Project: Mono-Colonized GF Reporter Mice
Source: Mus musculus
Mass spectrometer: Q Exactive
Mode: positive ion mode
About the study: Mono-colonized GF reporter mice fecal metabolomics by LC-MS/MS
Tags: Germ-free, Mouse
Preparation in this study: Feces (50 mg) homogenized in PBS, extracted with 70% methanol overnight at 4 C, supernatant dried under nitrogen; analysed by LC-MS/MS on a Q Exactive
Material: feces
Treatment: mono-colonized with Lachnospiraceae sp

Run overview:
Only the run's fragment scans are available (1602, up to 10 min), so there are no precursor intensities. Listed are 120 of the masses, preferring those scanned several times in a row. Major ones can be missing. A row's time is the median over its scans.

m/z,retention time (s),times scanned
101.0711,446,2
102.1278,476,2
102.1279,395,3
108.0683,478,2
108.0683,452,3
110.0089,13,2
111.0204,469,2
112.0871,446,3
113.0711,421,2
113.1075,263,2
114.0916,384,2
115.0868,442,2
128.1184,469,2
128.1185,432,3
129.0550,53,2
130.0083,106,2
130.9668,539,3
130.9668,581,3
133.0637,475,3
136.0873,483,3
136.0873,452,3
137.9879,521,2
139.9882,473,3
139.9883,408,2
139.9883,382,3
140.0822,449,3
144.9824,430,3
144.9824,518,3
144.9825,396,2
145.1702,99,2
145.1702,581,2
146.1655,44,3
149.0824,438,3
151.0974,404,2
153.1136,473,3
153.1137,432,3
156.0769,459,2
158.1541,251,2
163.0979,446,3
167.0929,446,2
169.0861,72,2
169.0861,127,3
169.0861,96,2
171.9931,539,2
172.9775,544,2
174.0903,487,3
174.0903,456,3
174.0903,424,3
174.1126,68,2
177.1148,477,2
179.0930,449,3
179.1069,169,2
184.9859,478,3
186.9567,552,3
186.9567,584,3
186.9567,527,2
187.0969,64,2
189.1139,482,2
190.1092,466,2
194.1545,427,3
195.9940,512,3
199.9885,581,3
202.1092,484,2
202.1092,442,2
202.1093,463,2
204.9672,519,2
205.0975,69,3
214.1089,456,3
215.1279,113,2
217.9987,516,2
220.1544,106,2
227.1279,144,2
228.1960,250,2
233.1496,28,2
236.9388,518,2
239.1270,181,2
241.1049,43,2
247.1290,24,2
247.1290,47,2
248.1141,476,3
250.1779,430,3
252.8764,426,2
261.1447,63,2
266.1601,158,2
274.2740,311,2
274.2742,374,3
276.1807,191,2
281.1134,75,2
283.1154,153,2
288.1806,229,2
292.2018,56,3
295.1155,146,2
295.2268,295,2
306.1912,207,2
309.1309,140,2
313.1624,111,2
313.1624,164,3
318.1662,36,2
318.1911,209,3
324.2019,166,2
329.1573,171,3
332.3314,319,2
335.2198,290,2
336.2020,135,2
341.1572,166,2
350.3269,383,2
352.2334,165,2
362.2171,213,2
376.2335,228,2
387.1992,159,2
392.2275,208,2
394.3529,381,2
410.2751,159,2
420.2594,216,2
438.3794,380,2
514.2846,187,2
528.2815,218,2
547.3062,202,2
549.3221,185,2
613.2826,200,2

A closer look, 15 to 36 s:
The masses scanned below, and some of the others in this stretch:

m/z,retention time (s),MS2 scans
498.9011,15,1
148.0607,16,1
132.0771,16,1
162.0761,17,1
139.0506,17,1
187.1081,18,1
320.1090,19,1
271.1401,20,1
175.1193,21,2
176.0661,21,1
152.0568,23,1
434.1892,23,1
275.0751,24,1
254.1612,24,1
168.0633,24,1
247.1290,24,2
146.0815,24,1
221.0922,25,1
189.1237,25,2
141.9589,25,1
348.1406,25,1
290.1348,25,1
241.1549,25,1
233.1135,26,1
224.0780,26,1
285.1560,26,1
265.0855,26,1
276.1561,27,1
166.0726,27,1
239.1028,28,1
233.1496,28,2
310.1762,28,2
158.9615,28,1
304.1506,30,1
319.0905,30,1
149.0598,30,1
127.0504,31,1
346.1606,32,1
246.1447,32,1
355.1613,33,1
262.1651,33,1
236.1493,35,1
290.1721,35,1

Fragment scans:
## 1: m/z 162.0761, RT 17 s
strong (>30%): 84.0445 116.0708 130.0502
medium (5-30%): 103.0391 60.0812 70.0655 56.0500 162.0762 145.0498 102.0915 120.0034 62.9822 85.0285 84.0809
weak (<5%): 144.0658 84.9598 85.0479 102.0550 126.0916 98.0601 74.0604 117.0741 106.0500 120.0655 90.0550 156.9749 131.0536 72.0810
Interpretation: Likely Glutamic acid gamma methyl ester, COC(=O)CCC(N)C(=O)O (C6H11NO4, [M+H]+). Class: Carboxylic acids and derivatives.
Assigned peaks:
56.0500: C3H6N+
60.0812: C3H10N+
70.0655: C4H8N+ loss of C2H4O4
84.0445: C4H6NO+ loss of C2H6O3
84.0809: C5H10N+ loss of CH2O4
85.0285: C4H5O2+ loss of C2H7NO2
103.0391: C4H7O3+ loss of C2H5NO
116.0708: C5H10NO2+ loss of CH2O2
130.0502: C5H8NO3+ loss of CH4O
144.0658: C6H10NO3+ loss of H2O
145.0498: C6H9O4+ loss of NH3
162.0762: precursor
Structure candidates for C6H11NO4 [M+H]+, most likely first:
Glutamic acid gamma methyl ester, COC(=O)CCC(N)C(=O)O: 0.84
not listed: 0.16

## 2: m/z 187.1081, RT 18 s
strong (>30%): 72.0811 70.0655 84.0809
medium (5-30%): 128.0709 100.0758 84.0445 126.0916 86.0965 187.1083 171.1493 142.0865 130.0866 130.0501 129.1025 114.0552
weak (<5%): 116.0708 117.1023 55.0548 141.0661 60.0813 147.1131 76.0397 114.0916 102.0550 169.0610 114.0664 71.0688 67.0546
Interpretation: Composition C8H15N2O3+; not identified further. Possibly formed in the source.
Assigned peaks:
70.0655: C4H8N+
72.0811: C4H10N+
84.0445: C4H6NO+
84.0809: C5H10N+
86.0965: C5H12N+
100.0758: C5H10NO+ loss of C3H5NO2
114.0552: C5H8NO2+ loss of C3H7NO
116.0708: C5H10NO2+ loss of C3H5NO
126.0916: C7H12NO+ loss of CH3NO2
128.0709: C6H10NO2+ loss of C2H5NO
129.1025: C6H13N2O+ loss of C2H2O2
130.0501: C5H8NO3+ loss of C3H7N
130.0866: C6H12NO2+ loss of C2H3NO
142.0865: C7H12NO2+ loss of CH3NO
187.1083: precursor

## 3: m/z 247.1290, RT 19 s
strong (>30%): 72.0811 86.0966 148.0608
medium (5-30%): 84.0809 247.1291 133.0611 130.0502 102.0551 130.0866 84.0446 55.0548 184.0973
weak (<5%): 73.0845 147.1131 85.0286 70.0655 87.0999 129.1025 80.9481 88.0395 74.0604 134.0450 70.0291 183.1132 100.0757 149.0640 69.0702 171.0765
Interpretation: Level 3: related to the [M+H]+ ion of Leu-Glu, CC(C)CC(N)C(=O)NC(CCC(=O)O)C(=O)O, with -CH2 (-14.0157 Da). Formula C10H18N2O5, [M+H]+. The scaffold is a hypothesis.
Assigned peaks:
55.0548: C4H7+
69.0702: C5H9+
70.0291: C3H4NO+
70.0655: C4H8N+
72.0811: C4H10N+
84.0446: C4H6NO+
84.0809: C5H10N+
85.0286: C4H5O2+
86.0966: C5H12N+
88.0395: C3H6NO2+
100.0757: C5H10NO+
102.0551: C4H8NO2+
129.1025: C6H13N2O+
130.0502: C5H8NO3+
130.0866: C6H12NO2+
133.0611: C4H9N2O3+
134.0450: C4H8NO4+
147.1131: C6H15N2O2+
148.0608: C5H10NO4+ loss of C5H9NO
247.1291: precursor

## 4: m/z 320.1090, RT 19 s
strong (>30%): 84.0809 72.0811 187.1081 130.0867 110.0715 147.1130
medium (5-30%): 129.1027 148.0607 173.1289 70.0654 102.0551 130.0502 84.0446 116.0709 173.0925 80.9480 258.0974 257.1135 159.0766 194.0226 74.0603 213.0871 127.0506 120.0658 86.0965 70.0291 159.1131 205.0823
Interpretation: Ion C11H18N3O8+, likely [M+H]+ of C11H17N3O8; structure open.
Assigned peaks:
70.0291: C3H4NO+
70.0654: C4H8N+
72.0811: C4H10N+
74.0603: C3H8NO+
84.0446: C4H6NO+
84.0809: C5H10N+
86.0965: C5H12N+
102.0551: C4H8NO2+
110.0715: C5H8N3+
116.0709: C5H10NO2+
120.0658: C4H10NO3+
127.0506: C5H7N2O2+
129.1027: C6H13N2O+
130.0502: C5H8NO3+
130.0867: C6H12NO2+
147.1130: C6H15N2O2+
148.0607: C5H10NO4+
159.0766: C6H11N2O3+
159.1131: C7H15N2O2+
173.0925: C7H13N2O3+
173.1289: C8H17N2O2+
187.1081: C8H15N2O3+
205.0823: C7H13N2O5+
213.0871: C9H13N2O4+
Structure candidates for C11H17N3O8 [M+H]+, most likely first:
Asp-Gly-Glu, NC(CC(=O)O)C(=O)NCC(=O)NC(CCC(=O)O)C(=O)O: 0.26
not listed: 0.74

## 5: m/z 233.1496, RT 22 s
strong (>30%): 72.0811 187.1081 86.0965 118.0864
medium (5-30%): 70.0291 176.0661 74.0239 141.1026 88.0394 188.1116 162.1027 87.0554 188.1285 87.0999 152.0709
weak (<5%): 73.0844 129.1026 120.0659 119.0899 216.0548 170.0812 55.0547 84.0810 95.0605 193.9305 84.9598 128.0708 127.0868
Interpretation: Ion C10H21N2O4+, likely [M+H]+ of C10H20N2O4; structure open. Class: Carboxylic acids and derivatives.
Assigned peaks:
70.0291: C3H4NO+
72.0811: C4H10N+
74.0239: C2H4NO2+
86.0965: C5H12N+
87.0554: C3H7N2O+
88.0394: C3H6NO2+
118.0864: C5H12NO2+
120.0659: C4H10NO3+
129.1026: C6H13N2O+
141.1026: C7H13N2O+ loss of C3H8O3
152.0709: C8H10NO2+
187.1081: C8H15N2O3+ loss of C2H6O
188.1285: C9H18NO3+ loss of CH3NO

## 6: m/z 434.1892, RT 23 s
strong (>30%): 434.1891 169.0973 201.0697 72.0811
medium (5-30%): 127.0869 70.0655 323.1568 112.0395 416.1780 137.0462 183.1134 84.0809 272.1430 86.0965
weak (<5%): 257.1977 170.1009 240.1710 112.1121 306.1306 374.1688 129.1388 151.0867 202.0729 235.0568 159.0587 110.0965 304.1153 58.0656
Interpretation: Ion C17H32N5O4S2+, likely [M+H]+ of C17H31N5O4S2; structure open.
Assigned peaks:
58.0656: C3H8N+
70.0655: C4H8N+
72.0811: C4H10N+
84.0809: C5H10N+
86.0965: C5H12N+
110.0965: C7H12N+
112.0395: C5H6NO2+
112.1121: C7H14N+
127.0869: C6H11N2O+
129.1388: C7H17N2+
151.0867: C8H11N2O+
159.0587: C6H11N2OS+
169.0973: C8H13N2O2+
183.1134: C9H15N2O2+
235.0568: C8H15N2O2S2+
240.1710: C12H22N3O2+
257.1977: C12H25N4O2+
272.1430: C12H22N3O2S+
304.1153: C12H22N3O2S2+
306.1306: C12H24N3O2S2+
323.1568: C12H27N4O2S2+
374.1688: C15H28N5O2S2+ loss of C2H4O2
416.1780: C17H30N5O3S2+ loss of H2O
434.1891: precursor

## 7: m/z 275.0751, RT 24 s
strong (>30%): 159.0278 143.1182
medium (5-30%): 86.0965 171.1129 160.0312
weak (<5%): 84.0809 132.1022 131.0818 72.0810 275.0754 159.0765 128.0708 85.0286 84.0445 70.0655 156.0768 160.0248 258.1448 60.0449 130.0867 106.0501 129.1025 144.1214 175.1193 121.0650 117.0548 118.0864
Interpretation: Likely Deoxyinosine, O=c1[nH]cnc2c1ncn2C1CC(O)C(CO)O1 (C10H12N4O4, [M+Na]+).
Assigned peaks:
159.0278: C5H4N4NaO+
275.0754: precursor
Structure candidates for C10H12N4O4 [M+Na]+, most likely first:
Deoxyinosine, O=c1[nH]cnc2c1ncn2C1CC(O)C(CO)O1: 0.75
not listed: 0.25

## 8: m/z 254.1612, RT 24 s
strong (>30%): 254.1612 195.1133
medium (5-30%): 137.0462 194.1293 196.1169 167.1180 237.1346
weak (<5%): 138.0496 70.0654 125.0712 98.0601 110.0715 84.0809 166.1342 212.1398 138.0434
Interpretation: [M+H]+ of C11H19N5O2; a weak lead is Verpacamide A, NC(N)=NCCCC1NC(=O)C2CCCN2C1=O or something close to it. Class: Carboxylic acids and derivatives.
Assigned peaks:
137.0462: C5H5N4O+
167.1180: C9H15N2O+ loss of C2H5N3O
194.1293: C10H16N3O+ loss of CH4N2O
195.1133: C10H15N2O2+ loss of CH5N3
237.1346: C11H17N4O2+ loss of NH3
254.1612: precursor

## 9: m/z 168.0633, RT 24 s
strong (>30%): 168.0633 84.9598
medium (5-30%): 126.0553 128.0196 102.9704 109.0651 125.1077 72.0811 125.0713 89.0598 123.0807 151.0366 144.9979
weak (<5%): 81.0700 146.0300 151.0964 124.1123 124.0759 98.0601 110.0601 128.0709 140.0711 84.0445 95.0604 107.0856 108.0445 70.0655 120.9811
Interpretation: Composition C6H11NNaO3+; not identified further. This ion alone may not settle the call.

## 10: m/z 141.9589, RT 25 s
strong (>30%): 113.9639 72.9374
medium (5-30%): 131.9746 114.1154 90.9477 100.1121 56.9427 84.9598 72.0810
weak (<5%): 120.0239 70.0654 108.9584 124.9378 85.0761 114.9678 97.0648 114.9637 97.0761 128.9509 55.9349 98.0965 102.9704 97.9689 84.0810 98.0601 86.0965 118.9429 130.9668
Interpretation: Reads as inorganic or metal-containing ion.

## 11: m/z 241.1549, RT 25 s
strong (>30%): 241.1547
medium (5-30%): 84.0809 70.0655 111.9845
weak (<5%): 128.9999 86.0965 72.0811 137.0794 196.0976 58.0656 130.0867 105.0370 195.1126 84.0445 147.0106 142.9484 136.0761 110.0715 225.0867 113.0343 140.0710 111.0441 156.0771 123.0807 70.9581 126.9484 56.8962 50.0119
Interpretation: Composition C12H21N2O3+; not identified further.
Assigned peaks:
58.0656: C3H8N+
70.0655: C4H8N+
72.0811: C4H10N+
84.0445: C4H6NO+
84.0809: C5H10N+
86.0965: C5H12N+
111.0441: C6H7O2+
113.0343: C4H5N2O2+
123.0807: C8H11O+
130.0867: C6H12NO2+
136.0761: C8H10NO+
140.0710: C7H10NO2+
195.1126: C10H15N2O2+ loss of C2H6O
196.0976: C10H14NO3+ loss of C2H7N
241.1547: precursor

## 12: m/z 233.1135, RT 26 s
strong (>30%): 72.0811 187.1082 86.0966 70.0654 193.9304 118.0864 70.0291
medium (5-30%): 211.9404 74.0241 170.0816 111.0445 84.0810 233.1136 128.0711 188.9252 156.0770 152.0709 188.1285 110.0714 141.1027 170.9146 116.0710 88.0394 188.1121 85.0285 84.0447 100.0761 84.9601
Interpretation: [M+H]+ of C9H16N2O5; a weak lead is Aspartyl-Valine, CC(C)C(NC(=O)C(N)CC(=O)O)C(=O)O or something close to it.
Assigned peaks:
70.0291: C3H4NO+
70.0654: C4H8N+
72.0811: C4H10N+
74.0241: C2H4NO2+
84.0447: C4H6NO+
84.0810: C5H10N+
85.0285: C4H5O2+
86.0966: C5H12N+
88.0394: C3H6NO2+
100.0761: C5H10NO+
111.0445: C6H7O2+
116.0710: C5H10NO2+
118.0864: C5H12NO2+
128.0711: C6H10NO2+
141.1027: C7H13N2O+ loss of C2H4O4
152.0709: C8H10NO2+
170.0816: C8H12NO3+ loss of CH5NO2
187.1082: C8H15N2O3+ loss of CH2O2
233.1136: precursor

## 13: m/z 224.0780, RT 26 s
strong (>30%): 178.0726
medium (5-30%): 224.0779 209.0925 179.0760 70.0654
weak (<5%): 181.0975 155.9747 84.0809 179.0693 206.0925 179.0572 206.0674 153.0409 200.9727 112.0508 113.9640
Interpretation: Composition C8H10N5O3+; not identified further.
Assigned peaks:
70.0654: C4H8N+
178.0726: C7H8N5O+ loss of CH2O2
224.0779: precursor

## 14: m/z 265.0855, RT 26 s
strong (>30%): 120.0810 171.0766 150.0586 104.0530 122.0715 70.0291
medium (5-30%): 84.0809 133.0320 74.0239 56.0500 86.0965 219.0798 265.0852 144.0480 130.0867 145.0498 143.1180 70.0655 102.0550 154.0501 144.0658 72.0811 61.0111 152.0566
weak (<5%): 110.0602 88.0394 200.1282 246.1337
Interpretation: Ion C9H17N2O5S+, likely [M+H]+ of C9H16N2O5S; structure open.
Assigned peaks:
56.0500: C3H6N+
61.0111: C2H5S+
70.0291: C3H4NO+
70.0655: C4H8N+
72.0811: C4H10N+
74.0239: C2H4NO2+
84.0809: C5H10N+
86.0965: C5H12N+
88.0394: C3H6NO2+
102.0550: C4H8NO2+
104.0530: C4H10NS+
110.0602: C6H8NO+
120.0810: C8H10N+
130.0867: C6H12NO2+
133.0320: C5H9O2S+
143.1180: C7H15N2O+
144.0480: C6H10NOS+
144.0658: C6H10NO3+
145.0498: C6H9O4+
150.0586: C5H12NO2S+
154.0501: C7H8NO3+
171.0766: C7H11N2O3+ loss of C2H6O2S
219.0798: C8H15N2O3S+ loss of CH2O2
265.0852: precursor
Structure candidates for C9H16N2O5S [M+H]+, most likely first:
CSCCC(NC(=O)CC(N)C(=O)O)C(=O)O: 0.46
Asp-Met, CSCCC(NC(=O)C(N)CC(=O)O)C(=O)O: 0.09
Methionyl-Aspartate, CSCCC(N)C(=O)NC(CC(=O)O)C(=O)O: 0.07
not listed: 0.38

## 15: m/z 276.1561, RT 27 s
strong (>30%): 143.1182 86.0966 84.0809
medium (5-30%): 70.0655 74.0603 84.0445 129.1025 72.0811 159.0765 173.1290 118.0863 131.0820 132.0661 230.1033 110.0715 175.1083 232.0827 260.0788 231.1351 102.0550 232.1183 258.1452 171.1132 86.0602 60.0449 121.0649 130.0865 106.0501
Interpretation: Ion C11H22N3O5+, likely [M+H]+ of C11H21N3O5; structure open. Class: Polypeptides.
Assigned peaks:
60.0449: C2H6NO+
70.0655: C4H8N+
72.0811: C4H10N+
74.0603: C3H8NO+
84.0445: C4H6NO+
84.0809: C5H10N+
86.0602: C4H8NO+
86.0966: C5H12N+
102.0550: C4H8NO2+
106.0501: C3H8NO3+
110.0715: C5H8N3+
118.0863: C5H12NO2+
121.0649: C8H9O+
129.1025: C6H13N2O+
130.0865: C6H12NO2+
131.0820: C5H11N2O2+
132.0661: C5H10NO3+
143.1182: C7H15N2O+
159.0765: C6H11N2O3+
171.1132: C8H15N2O2+
173.1290: C8H17N2O2+
175.1083: C7H15N2O3+
230.1033: C10H16NO5+ loss of CH6N2
231.1351: C10H19N2O4+ loss of CH3NO
232.1183: C10H18NO5+ loss of CH4N2
258.1452: C11H20N3O4+ loss of H2O
Structure candidates for C11H21N3O5 [M+H]+, most likely first:
Gly-Leu-Ser, CC(C)CC(NC(=O)CN)C(=O)NC(CO)C(=O)O: 0.15
not listed: 0.85

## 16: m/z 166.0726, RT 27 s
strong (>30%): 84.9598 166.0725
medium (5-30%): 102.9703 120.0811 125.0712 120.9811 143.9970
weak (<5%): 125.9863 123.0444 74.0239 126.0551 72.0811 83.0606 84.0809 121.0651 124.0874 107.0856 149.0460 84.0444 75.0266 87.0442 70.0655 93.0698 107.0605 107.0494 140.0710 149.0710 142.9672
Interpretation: Best ion formula, uncertain: C6H8N5O+. This spectrum alone may not be enough to confirm it. Much of the strong signal is not assigned to this ion.

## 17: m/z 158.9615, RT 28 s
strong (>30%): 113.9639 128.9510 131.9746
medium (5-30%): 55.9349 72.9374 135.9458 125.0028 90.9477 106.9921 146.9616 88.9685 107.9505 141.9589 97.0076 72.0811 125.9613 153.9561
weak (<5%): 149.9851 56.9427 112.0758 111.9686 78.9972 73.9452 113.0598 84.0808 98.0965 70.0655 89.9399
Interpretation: Reads as salt cluster ion.

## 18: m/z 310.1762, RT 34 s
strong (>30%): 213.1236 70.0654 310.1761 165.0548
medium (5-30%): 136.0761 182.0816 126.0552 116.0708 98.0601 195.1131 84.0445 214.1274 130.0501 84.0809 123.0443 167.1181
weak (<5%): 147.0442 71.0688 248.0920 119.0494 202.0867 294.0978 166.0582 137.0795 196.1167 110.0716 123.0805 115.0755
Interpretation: Likely Pro-Pro-Pro, O=C(O)C1CCCN1C(=O)C1CCCN1C(=O)C1CCCN1 or a close isomer (C15H23N3O4, [M+H]+).
Assigned peaks:
70.0654: C4H8N+
84.0445: C4H6NO+
84.0809: C5H10N+
98.0601: C5H8NO+
116.0708: C5H10NO2+
123.0443: C7H7O2+
126.0552: C6H8NO2+
130.0501: C5H8NO3+
136.0761: C8H10NO+
147.0442: C9H7O2+
165.0548: C9H9O3+
167.1181: C9H15N2O+
182.0816: C9H12NO3+
195.1131: C10H15N2O2+
213.1236: C10H17N2O3+ loss of C5H7NO
310.1761: precursor

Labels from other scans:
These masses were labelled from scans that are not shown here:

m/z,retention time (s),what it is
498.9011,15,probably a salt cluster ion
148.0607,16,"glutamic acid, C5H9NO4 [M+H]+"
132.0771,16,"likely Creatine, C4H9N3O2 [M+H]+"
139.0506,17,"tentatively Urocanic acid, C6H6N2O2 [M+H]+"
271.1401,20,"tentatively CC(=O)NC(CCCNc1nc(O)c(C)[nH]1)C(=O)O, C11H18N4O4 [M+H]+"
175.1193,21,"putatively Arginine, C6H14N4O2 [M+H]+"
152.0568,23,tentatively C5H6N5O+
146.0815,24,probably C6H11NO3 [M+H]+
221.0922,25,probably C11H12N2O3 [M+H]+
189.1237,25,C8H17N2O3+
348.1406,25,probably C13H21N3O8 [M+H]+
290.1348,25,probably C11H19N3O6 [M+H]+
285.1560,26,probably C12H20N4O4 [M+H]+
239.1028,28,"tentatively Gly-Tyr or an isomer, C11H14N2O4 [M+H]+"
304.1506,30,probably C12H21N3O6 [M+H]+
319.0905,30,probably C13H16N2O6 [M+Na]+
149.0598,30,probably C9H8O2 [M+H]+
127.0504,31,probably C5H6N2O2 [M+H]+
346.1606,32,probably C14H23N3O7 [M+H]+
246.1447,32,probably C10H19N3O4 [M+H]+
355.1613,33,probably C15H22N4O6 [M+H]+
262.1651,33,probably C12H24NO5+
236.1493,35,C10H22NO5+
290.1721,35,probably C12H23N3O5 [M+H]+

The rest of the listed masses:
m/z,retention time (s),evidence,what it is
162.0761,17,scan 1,"likely Glutamic acid gamma methyl ester, C6H11NO4 [M+H]+"
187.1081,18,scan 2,C8H15N2O3+
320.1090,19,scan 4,probably C11H17N3O8 [M+H]+
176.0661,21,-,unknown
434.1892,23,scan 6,probably C17H31N5O4S2 [M+H]+
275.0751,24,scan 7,"likely Deoxyinosine, C10H12N4O4 [M+Na]+"
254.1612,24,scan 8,"tentatively Verpacamide A or an isomer, C11H19N5O2 [M+H]+"
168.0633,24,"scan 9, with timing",probably [M+Na]+ of the molecule that gives 146.0815 (C6H11NO3)
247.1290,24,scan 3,probably C10H18N2O5 [M+H]+
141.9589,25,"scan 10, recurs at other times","probably an inorganic or metal-containing ion (perhaps background, or a peak's tail)"
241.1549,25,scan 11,C12H21N2O3+
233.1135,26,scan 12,"tentatively Aspartyl-Valine or an isomer, C9H16N2O5 [M+H]+"
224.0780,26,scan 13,C8H10N5O3+
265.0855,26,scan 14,probably C9H16N2O5S [M+H]+
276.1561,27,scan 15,probably C11H21N3O5 [M+H]+
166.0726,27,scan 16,tentatively C6H8N5O+ (the spectrum may be mixed)
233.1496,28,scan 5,probably C10H20N2O4 [M+H]+
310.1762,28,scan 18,"likely Pro-Pro-Pro or an isomer, C15H23N3O4 [M+H]+"
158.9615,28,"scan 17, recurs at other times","probably a salt cluster ion (perhaps background, or a peak's tail)"

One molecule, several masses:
- At 24 s, 2 masses probably come from one molecule, C6H11NO3: 146.0815 [M+H]+ and 168.0633 [M+Na]+.